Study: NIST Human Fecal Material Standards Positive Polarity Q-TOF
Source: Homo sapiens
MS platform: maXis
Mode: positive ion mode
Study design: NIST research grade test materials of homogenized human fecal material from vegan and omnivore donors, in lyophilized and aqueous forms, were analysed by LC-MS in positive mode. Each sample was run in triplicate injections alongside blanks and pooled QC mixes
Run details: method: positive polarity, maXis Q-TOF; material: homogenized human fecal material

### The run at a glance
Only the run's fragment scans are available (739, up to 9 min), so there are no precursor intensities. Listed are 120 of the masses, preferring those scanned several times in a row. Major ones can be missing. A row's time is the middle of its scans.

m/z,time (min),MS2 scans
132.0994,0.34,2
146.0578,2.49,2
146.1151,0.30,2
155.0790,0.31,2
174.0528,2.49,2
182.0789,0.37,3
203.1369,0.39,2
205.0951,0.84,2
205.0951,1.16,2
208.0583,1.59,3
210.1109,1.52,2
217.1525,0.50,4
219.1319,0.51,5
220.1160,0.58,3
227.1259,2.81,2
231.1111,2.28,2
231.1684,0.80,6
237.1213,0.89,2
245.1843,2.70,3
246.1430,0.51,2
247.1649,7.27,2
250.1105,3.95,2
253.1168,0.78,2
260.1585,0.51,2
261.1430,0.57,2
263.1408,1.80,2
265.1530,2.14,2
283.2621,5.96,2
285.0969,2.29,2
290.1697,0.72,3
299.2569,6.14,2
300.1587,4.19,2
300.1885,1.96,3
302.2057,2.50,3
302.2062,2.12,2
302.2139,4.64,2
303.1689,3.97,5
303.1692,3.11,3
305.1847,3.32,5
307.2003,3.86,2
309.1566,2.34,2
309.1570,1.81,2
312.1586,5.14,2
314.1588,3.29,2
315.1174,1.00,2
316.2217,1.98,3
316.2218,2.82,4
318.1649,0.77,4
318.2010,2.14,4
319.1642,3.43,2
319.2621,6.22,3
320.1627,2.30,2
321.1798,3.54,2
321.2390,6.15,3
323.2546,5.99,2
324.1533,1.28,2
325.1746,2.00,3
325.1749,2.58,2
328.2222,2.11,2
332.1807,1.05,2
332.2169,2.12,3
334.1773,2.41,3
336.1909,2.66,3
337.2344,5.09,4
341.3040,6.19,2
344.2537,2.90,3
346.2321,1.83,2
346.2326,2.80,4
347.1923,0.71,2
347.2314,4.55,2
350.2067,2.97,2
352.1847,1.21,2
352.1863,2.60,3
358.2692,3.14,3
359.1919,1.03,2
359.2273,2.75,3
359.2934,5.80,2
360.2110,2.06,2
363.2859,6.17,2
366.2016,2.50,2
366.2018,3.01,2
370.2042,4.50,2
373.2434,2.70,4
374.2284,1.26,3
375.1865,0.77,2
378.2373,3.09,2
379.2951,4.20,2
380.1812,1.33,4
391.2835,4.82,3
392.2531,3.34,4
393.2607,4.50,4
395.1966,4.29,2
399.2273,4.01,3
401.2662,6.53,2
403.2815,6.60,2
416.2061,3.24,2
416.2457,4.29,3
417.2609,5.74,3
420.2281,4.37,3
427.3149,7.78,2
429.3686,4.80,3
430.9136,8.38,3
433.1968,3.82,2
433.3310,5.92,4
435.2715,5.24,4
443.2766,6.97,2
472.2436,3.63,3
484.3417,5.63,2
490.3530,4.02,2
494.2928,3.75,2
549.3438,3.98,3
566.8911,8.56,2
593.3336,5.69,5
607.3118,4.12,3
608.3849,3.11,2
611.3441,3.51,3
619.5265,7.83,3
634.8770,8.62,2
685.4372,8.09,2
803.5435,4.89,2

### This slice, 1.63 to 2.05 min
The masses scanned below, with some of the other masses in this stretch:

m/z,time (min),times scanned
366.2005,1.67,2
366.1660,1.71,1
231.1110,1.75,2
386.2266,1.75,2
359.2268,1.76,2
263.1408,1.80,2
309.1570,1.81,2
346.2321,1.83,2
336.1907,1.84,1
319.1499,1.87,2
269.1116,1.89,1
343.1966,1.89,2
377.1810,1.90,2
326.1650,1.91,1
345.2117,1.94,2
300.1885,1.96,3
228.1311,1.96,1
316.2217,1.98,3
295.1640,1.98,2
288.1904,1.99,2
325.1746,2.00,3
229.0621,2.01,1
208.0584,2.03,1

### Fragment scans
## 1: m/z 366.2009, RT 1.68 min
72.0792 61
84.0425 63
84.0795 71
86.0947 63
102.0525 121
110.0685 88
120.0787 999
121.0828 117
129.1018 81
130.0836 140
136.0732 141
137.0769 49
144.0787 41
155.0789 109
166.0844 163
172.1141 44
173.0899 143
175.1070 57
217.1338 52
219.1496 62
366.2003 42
Likely formula C18H27N3O5 ([M+H]+, ion C18H28N3O5+). Confidence 0.93.
Peak formulas, by exact mass: 366.2003 = C18H28N3O5+ (precursor); 175.1070 = C7H15N2O3+; 173.0899 = C7H13N2O3+; 166.0844 = C9H12NO2+; 155.0789 = C7H11N2O2+; 144.0787 = C10H10N+; 136.0732 = C8H10NO+; 130.0836 = C6H12NO2+; 129.1018 = C6H13N2O+; 102.0525 = C4H8NO2+; 86.0947 = C5H12N+; 84.0795 = C5H10N+; 84.0425 = C4H6NO+; 72.0792 = C4H10N+

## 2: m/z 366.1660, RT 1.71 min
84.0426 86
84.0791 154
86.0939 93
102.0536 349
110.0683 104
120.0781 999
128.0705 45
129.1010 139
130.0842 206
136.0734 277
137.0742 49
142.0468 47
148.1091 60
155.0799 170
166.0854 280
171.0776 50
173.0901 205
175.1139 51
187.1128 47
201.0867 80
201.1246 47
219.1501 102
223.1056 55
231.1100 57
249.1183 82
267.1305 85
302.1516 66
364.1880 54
Tentatively Glu-Ala-Phe, CC(NC(=O)C(N)CCC(=O)O)C(=O)NC(Cc1ccccc1)C(=O)O or a related isomer (C17H23N3O6, [M+H]+). Confidence 0.58.
Peak formulas, by exact mass: 267.1305 = C13H19N2O4+; 231.1100 = C13H15N2O2+; 223.1056 = C11H15N2O3+; 201.1246 = C14H17O+; 173.0901 = C7H13N2O3+; 171.0776 = C12H11O+; 166.0854 = C9H12NO2+; 155.0799 = C7H11N2O2+; 136.0734 = C8H10NO+; 130.0842 = C6H12NO2+; 129.1010 = C6H13N2O+; 128.0705 = C6H10NO2+; 102.0536 = C4H8NO2+; 84.0791 = C5H10N+; 84.0426 = C4H6NO+

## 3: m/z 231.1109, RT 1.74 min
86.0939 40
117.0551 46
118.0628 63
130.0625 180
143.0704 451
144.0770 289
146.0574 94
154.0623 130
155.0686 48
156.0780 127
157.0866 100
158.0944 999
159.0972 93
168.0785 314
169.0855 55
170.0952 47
[M+H]+, C13H14N2O2, CC1NC(C(=O)O)Cc2c1[nH]c1ccccc21, Tetrahydroharman-3-carboxylic acid [level 2]. (Harmala alkaloids).
Peak formulas, by exact mass: 170.0952 = C12H12N+; 168.0785 = C12H10N+; 158.0944 = C11H12N+; 156.0780 = C11H10N+; 154.0623 = C11H8N+; 146.0574 = C9H8NO+; 130.0625 = C9H8N+ indolylmethyl (quinolinium); 118.0628 = C8H8N+

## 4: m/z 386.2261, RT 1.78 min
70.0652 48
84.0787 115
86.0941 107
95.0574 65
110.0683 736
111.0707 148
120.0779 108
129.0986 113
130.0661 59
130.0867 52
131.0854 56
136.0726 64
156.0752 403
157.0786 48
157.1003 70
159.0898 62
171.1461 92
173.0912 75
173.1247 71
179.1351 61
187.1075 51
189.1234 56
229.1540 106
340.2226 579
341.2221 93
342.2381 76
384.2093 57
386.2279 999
Tentative composition C18H32N3O6+. A better scan would help confirm this.

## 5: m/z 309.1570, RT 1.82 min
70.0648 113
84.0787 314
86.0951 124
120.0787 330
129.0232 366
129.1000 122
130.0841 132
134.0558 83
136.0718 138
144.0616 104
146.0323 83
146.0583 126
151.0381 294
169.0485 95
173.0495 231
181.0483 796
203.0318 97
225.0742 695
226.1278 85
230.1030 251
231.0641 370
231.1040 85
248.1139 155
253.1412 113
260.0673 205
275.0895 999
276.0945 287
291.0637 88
Small ions: 86.0951 C5H12N+, 84.0787 C5H10N+, 70.0648 C4H8N+.

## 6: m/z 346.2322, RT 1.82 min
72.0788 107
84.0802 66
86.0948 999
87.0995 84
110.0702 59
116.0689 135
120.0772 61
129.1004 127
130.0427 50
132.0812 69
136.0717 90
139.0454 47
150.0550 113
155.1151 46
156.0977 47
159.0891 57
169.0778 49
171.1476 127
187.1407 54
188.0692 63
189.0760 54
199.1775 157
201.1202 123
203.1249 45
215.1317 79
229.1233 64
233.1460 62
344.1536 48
Likely formula C16H31N3O5 ([M+H]+, ion C16H32N3O5+). A better scan would help confirm this. Confidence 0.90.
Peak formulas, by exact mass: 233.1460 = C10H21N2O4+; 203.1249 = C10H19O4+; 201.1202 = C9H17N2O3+; 199.1775 = C11H23N2O+; 188.0692 = C11H10NO2+; 187.1407 = C9H19N2O2+; 171.1476 = C9H19N2O+; 159.0891 = C10H11N2+; 155.1151 = C8H15N2O+; 129.1004 = C6H13N2O+; 116.0689 = C5H10NO2+; 110.0702 = C5H8N3+; 86.0948 = C5H12N+; 84.0802 = C5H10N+; 72.0788 = C4H10N+

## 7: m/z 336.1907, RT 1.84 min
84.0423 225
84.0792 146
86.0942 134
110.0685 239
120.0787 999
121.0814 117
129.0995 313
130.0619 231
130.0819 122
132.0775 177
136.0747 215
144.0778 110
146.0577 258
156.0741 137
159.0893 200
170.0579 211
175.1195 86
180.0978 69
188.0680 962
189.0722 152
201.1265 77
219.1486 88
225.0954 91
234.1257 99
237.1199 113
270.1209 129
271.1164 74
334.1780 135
Likely formula C17H25N3O4 ([M+H]+, ion C17H26N3O4+). A better scan would help confirm this. Confidence 0.87.
Peak formulas, by exact mass: 270.1209 = C15H16N3O2+; 237.1199 = C12H17N2O3+; 219.1486 = C13H19N2O+; 201.1265 = C14H17O+; 188.0680 = C11H10NO2+; 170.0579 = C11H8NO+; 159.0893 = C10H11N2+; 156.0741 = C6H10N3O2+; 146.0577 = C9H8NO+; 136.0747 = C8H10NO+; 86.0942 = C5H12N+; 84.0792 = C5H10N+; 84.0423 = C4H6NO+
Structure candidates for C17H25N3O4 [M+H]+, most likely first: Phe-Ala-Val, CC(NC(=O)C(N)Cc1ccccc1)C(=O)NC(C(=O)O)C(C)C 0.07; CC(=O)NC(Cc1ccccc1)C(=O)NC(CCCCN)C(=O)O 0.03; other 0.90

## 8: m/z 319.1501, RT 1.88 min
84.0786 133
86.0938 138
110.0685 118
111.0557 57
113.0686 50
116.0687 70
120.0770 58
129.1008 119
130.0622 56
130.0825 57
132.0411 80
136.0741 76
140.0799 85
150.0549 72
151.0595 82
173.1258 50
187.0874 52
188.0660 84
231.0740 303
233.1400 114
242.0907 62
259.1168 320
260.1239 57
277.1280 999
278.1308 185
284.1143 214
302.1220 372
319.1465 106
Tentative composition C14H19N6O3+. A better scan would help confirm this. Confidence 0.75.
Peak formulas, by exact mass: 319.1465 = C14H19N6O3+ (precursor); 302.1220 = C14H16N5O3+; 277.1280 = C13H17N4O3+; 259.1168 = C13H15N4O2+; 242.0907 = C13H12N3O2+; 231.0740 = C12H11N2O3+; 151.0595 = C6H7N4O+; 140.0799 = C6H10N3O+; 136.0741 = C8H10NO+; 129.1008 = C6H13N2O+; 116.0687 = C5H10NO2+; 84.0786 = C5H10N+

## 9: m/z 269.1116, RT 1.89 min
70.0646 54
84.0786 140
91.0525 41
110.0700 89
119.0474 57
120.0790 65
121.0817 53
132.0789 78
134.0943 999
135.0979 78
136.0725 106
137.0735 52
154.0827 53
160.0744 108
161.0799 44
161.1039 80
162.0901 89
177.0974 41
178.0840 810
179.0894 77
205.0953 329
Likely formula C12H16N2O5 ([M+H]+, ion C12H17N2O5+). Confidence 0.89. Class: Carboxylic acids and derivatives.
Peak formulas, by exact mass: 205.0953 = C11H13N2O2+; 178.0840 = C10H12NO2+; 162.0901 = C10H12NO+; 160.0744 = C10H10NO+; 134.0943 = C9H12N+; 132.0789 = C9H10N+; 119.0474 = C8H7O+; 91.0525 = C7H7+; 84.0786 = C5H10N+; 70.0646 = C4H8N+
Structure candidates for C12H16N2O5 [M+H]+, most likely first: NC(CCCCn1c(C=O)ccc1C(=O)O)C(=O)O (in silico) 0.19; other 0.81

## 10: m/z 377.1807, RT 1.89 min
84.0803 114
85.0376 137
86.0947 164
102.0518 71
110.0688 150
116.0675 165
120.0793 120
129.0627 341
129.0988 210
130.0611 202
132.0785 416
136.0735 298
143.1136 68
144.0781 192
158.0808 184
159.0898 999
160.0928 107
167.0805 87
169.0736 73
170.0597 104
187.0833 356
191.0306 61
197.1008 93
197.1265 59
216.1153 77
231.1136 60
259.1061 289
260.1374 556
Tentatively CC(NC(=O)C(Cc1c[nH]c2ccccc12)NC(=O)C(N)C(C)O)C(=O)O or a related isomer (C18H24N4O5, [M+H]+). Confidence 0.52.
Peak formulas, by exact mass: 260.1374 = C14H18N3O2+; 259.1061 = C14H15N2O3+; 197.1265 = C10H17N2O2+; 197.1008 = C8H13N4O2+; 187.0833 = C11H11N2O+; 169.0736 = C11H9N2+; 167.0805 = C8H11N2O2+; 159.0898 = C10H11N2+; 158.0808 = C7H12NO3+; 144.0781 = C10H10N+; 136.0735 = C8H10NO+; 132.0785 = C9H10N+; 110.0688 = C5H8N3+; 86.0947 = C5H12N+; 85.0376 = C3H5N2O+; 84.0803 = C5H10N+
Structure candidates for C18H24N4O5 [M+H]+, most likely first: CC(NC(=O)C(Cc1c[nH]c2ccccc12)NC(=O)C(N)C(C)O)C(=O)O 0.41; other 0.59

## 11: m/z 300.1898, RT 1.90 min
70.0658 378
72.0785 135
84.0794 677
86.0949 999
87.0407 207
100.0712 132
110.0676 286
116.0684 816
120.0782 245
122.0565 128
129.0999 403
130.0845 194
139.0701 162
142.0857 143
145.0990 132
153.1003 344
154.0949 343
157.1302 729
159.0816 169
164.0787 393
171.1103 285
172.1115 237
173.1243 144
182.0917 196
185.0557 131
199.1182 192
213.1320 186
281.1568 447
Tentative composition C14H26N3O4+. A better scan would help confirm this. Confidence 0.71.
Peak formulas, by exact mass: 172.1115 = C12H14N+; 171.1103 = C8H15N2O2+; 154.0949 = C7H12N3O+; 153.1003 = C8H13N2O+; 145.0990 = C11H13+; 142.0857 = C7H12NO2+; 139.0701 = C3H11N2O4+; 130.0845 = C6H12NO2+; 129.0999 = C6H13N2O+; 116.0684 = C5H10NO2+; 86.0949 = C5H12N+; 84.0794 = C5H10N+; 70.0658 = C4H8N+
Structure candidates for C14H25N3O4 [M+H]+, most likely first: Leu-Ala-Pro, CC(C)CC(N)C(=O)NC(C)C(=O)N1CCCC1C(=O)O 0.14; Ala-Ile-Pro, CCC(C)C(NC(=O)C(C)N)C(=O)N1CCCC1C(=O)O 0.09; Ile-Ala-Pro, CCC(C)C(N)C(=O)NC(C)C(=O)N1CCCC1C(=O)O 0.07; Ala-Leu-Pro, CC(C)CC(NC(=O)C(C)N)C(=O)N1CCCC1C(=O)O 0.06; other 0.64

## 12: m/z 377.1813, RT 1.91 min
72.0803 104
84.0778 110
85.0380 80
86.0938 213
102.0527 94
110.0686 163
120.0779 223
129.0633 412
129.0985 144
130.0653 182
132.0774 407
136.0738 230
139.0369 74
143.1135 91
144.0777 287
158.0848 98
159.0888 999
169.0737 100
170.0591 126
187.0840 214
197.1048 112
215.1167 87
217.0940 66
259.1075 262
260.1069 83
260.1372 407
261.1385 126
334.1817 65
Tentatively CC(NC(=O)C(Cc1c[nH]c2ccccc12)NC(=O)C(N)C(C)O)C(=O)O or a related isomer (C18H24N4O5, [M+H]+). Confidence 0.52.
Peak formulas, by exact mass: 260.1372 = C14H18N3O2+; 217.0940 = C12H13N2O2+; 215.1167 = C13H15N2O+; 197.1048 = C13H13N2+; 187.0840 = C11H11N2O+; 170.0591 = C11H8NO+; 169.0737 = C11H9N2+; 159.0888 = C10H11N2+; 139.0369 = C7H7O3+; 136.0738 = C8H10NO+; 129.0633 = C5H9N2O2+; 85.0380 = C3H5N2O+; 72.0803 = C4H10N+
Structure candidates for C18H24N4O5 [M+H]+, most likely first: CC(NC(=O)C(Cc1c[nH]c2ccccc12)NC(=O)C(N)C(C)O)C(=O)O 0.41; other 0.59

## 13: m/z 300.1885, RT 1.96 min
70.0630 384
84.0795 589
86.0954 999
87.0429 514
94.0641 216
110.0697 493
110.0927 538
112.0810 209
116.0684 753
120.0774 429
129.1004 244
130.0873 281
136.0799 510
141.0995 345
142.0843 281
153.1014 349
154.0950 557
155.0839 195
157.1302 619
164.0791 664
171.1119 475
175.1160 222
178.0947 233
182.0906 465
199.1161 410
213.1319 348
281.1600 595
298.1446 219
Tentative composition C14H26N3O4+. A better scan would help confirm this. Confidence 0.70.
Peak formulas, by exact mass: 182.0906 = C8H12N3O2+; 171.1119 = C8H15N2O2+; 164.0791 = C8H10N3O+; 155.0839 = C12H11+; 154.0950 = C7H12N3O+; 153.1014 = C8H13N2O+; 142.0843 = C7H12NO2+; 141.0995 = C7H13N2O+; 129.1004 = C6H13N2O+; 116.0684 = C5H10NO2+; 110.0697 = C5H8N3+; 94.0641 = C6H8N+; 87.0429 = C4H7O2+; 86.0954 = C5H12N+; 84.0795 = C5H10N+; 70.0630 = C4H8N+
Structure candidates for C14H25N3O4 [M+H]+, most likely first: Leu-Ala-Pro, CC(C)CC(N)C(=O)NC(C)C(=O)N1CCCC1C(=O)O 0.14; Ala-Ile-Pro, CCC(C)C(NC(=O)C(C)N)C(=O)N1CCCC1C(=O)O 0.09; Ile-Ala-Pro, CCC(C)C(N)C(=O)NC(C)C(=O)N1CCCC1C(=O)O 0.07; Ala-Leu-Pro, CC(C)CC(NC(=O)C(C)N)C(=O)N1CCCC1C(=O)O 0.06; other 0.64

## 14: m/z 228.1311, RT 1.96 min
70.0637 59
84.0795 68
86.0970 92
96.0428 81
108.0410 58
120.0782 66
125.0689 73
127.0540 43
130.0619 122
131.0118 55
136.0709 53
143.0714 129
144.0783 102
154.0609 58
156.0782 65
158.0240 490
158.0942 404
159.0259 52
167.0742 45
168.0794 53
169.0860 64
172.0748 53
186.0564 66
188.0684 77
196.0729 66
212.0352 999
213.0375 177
Small ions: 84.0795 C5H10N+, 70.0637 C4H8N+.

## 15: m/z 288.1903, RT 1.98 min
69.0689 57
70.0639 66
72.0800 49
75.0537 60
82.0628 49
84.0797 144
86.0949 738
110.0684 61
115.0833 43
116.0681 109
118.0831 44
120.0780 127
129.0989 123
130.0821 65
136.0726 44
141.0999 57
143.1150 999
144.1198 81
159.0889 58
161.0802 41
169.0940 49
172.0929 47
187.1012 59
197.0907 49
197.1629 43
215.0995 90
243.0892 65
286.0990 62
Likely formula C13H25N3O4 ([M+H]+, ion C13H26N3O4+).

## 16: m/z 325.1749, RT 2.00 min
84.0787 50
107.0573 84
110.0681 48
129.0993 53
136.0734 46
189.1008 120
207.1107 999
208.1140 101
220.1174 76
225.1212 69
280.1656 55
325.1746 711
Likely formula C16H24N2O5 ([M+H]+, ion C16H25N2O5+). A better scan would help confirm this. Confidence 0.73.
Peak formulas, by exact mass: 325.1746 = C16H25N2O5+ (precursor); 225.1212 = C11H17N2O3+; 220.1174 = C9H18NO5+; 207.1107 = C11H15N2O2+; 189.1008 = C11H13N2O+; 136.0734 = C8H10NO+; 84.0787 = C5H10N+

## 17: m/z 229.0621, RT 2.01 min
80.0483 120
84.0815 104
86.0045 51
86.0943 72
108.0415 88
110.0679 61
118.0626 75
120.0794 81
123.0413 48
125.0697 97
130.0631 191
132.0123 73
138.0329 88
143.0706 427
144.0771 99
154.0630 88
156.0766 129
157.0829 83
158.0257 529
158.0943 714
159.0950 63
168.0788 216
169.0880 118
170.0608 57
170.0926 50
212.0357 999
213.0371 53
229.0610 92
Likely formula C9H12N2O3S ([M+H]+, ion C9H13N2O3S+). Confidence 0.79.
Peak formulas, by exact mass: 229.0610 = C9H13N2O3S+ (precursor); 212.0357 = C9H10NO3S+; 170.0608 = C8H12NOS+; 158.0257 = C6H8NO2S+; 157.0829 = C8H13O3+; 130.0631 = C9H8N+; 125.0697 = C6H9N2O+; 118.0626 = C8H8N+; 86.0045 = C3H4NS+; 80.0483 = C5H6N+

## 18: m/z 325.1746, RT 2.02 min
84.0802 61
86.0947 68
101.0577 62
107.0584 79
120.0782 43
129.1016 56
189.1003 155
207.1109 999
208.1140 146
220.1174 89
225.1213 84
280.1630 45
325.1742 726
Likely formula C16H24N2O5 ([M+H]+, ion C16H25N2O5+). A better scan would help confirm this. Confidence 0.75.
Peak formulas, by exact mass: 325.1742 = C16H25N2O5+ (precursor); 225.1213 = C11H17N2O3+; 220.1174 = C9H18NO5+; 207.1109 = C11H15N2O2+; 189.1003 = C11H13N2O+; 129.1016 = C6H13N2O+; 107.0584 = C6H7N2+; 101.0577 = C5H9O2+; 86.0947 = C5H12N+; 84.0802 = C5H10N+

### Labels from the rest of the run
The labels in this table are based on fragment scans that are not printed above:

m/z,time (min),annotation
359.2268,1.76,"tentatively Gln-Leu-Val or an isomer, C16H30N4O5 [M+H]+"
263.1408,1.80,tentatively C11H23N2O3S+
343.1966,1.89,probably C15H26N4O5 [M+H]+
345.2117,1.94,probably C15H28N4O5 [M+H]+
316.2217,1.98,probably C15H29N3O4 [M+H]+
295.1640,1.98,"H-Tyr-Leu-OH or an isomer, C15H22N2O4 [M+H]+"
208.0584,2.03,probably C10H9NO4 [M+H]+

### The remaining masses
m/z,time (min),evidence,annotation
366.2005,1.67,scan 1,probably C18H27N3O5 [M+H]+
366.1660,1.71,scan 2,"tentatively Glu-Ala-Phe or an isomer, C17H23N3O6 [M+H]+"
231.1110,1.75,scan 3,"putatively Tetrahydroharman-3-carboxylic acid, C13H14N2O2 [M+H]+"
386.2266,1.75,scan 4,tentatively C18H32N3O6+
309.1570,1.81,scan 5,unassigned
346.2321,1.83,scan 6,probably C16H31N3O5 [M+H]+
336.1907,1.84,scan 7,probably C17H25N3O4 [M+H]+
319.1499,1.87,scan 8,tentatively C14H19N6O3+
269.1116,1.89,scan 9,probably C12H16N2O5 [M+H]+
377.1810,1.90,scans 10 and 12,"tentatively CC(NC(=O)C(Cc1c[nH]c2ccccc12)NC(=O)C(N)C(C)O)C(=O)O or an isomer, C18H24N4O5 [M+H]+"
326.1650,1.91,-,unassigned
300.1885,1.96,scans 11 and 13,tentatively C14H26N3O4+
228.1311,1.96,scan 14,unassigned
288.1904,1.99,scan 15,probably C13H25N3O4 [M+H]+
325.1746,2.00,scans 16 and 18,probably C16H24N2O5 [M+H]+
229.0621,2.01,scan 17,probably C9H12N2O3S [M+H]+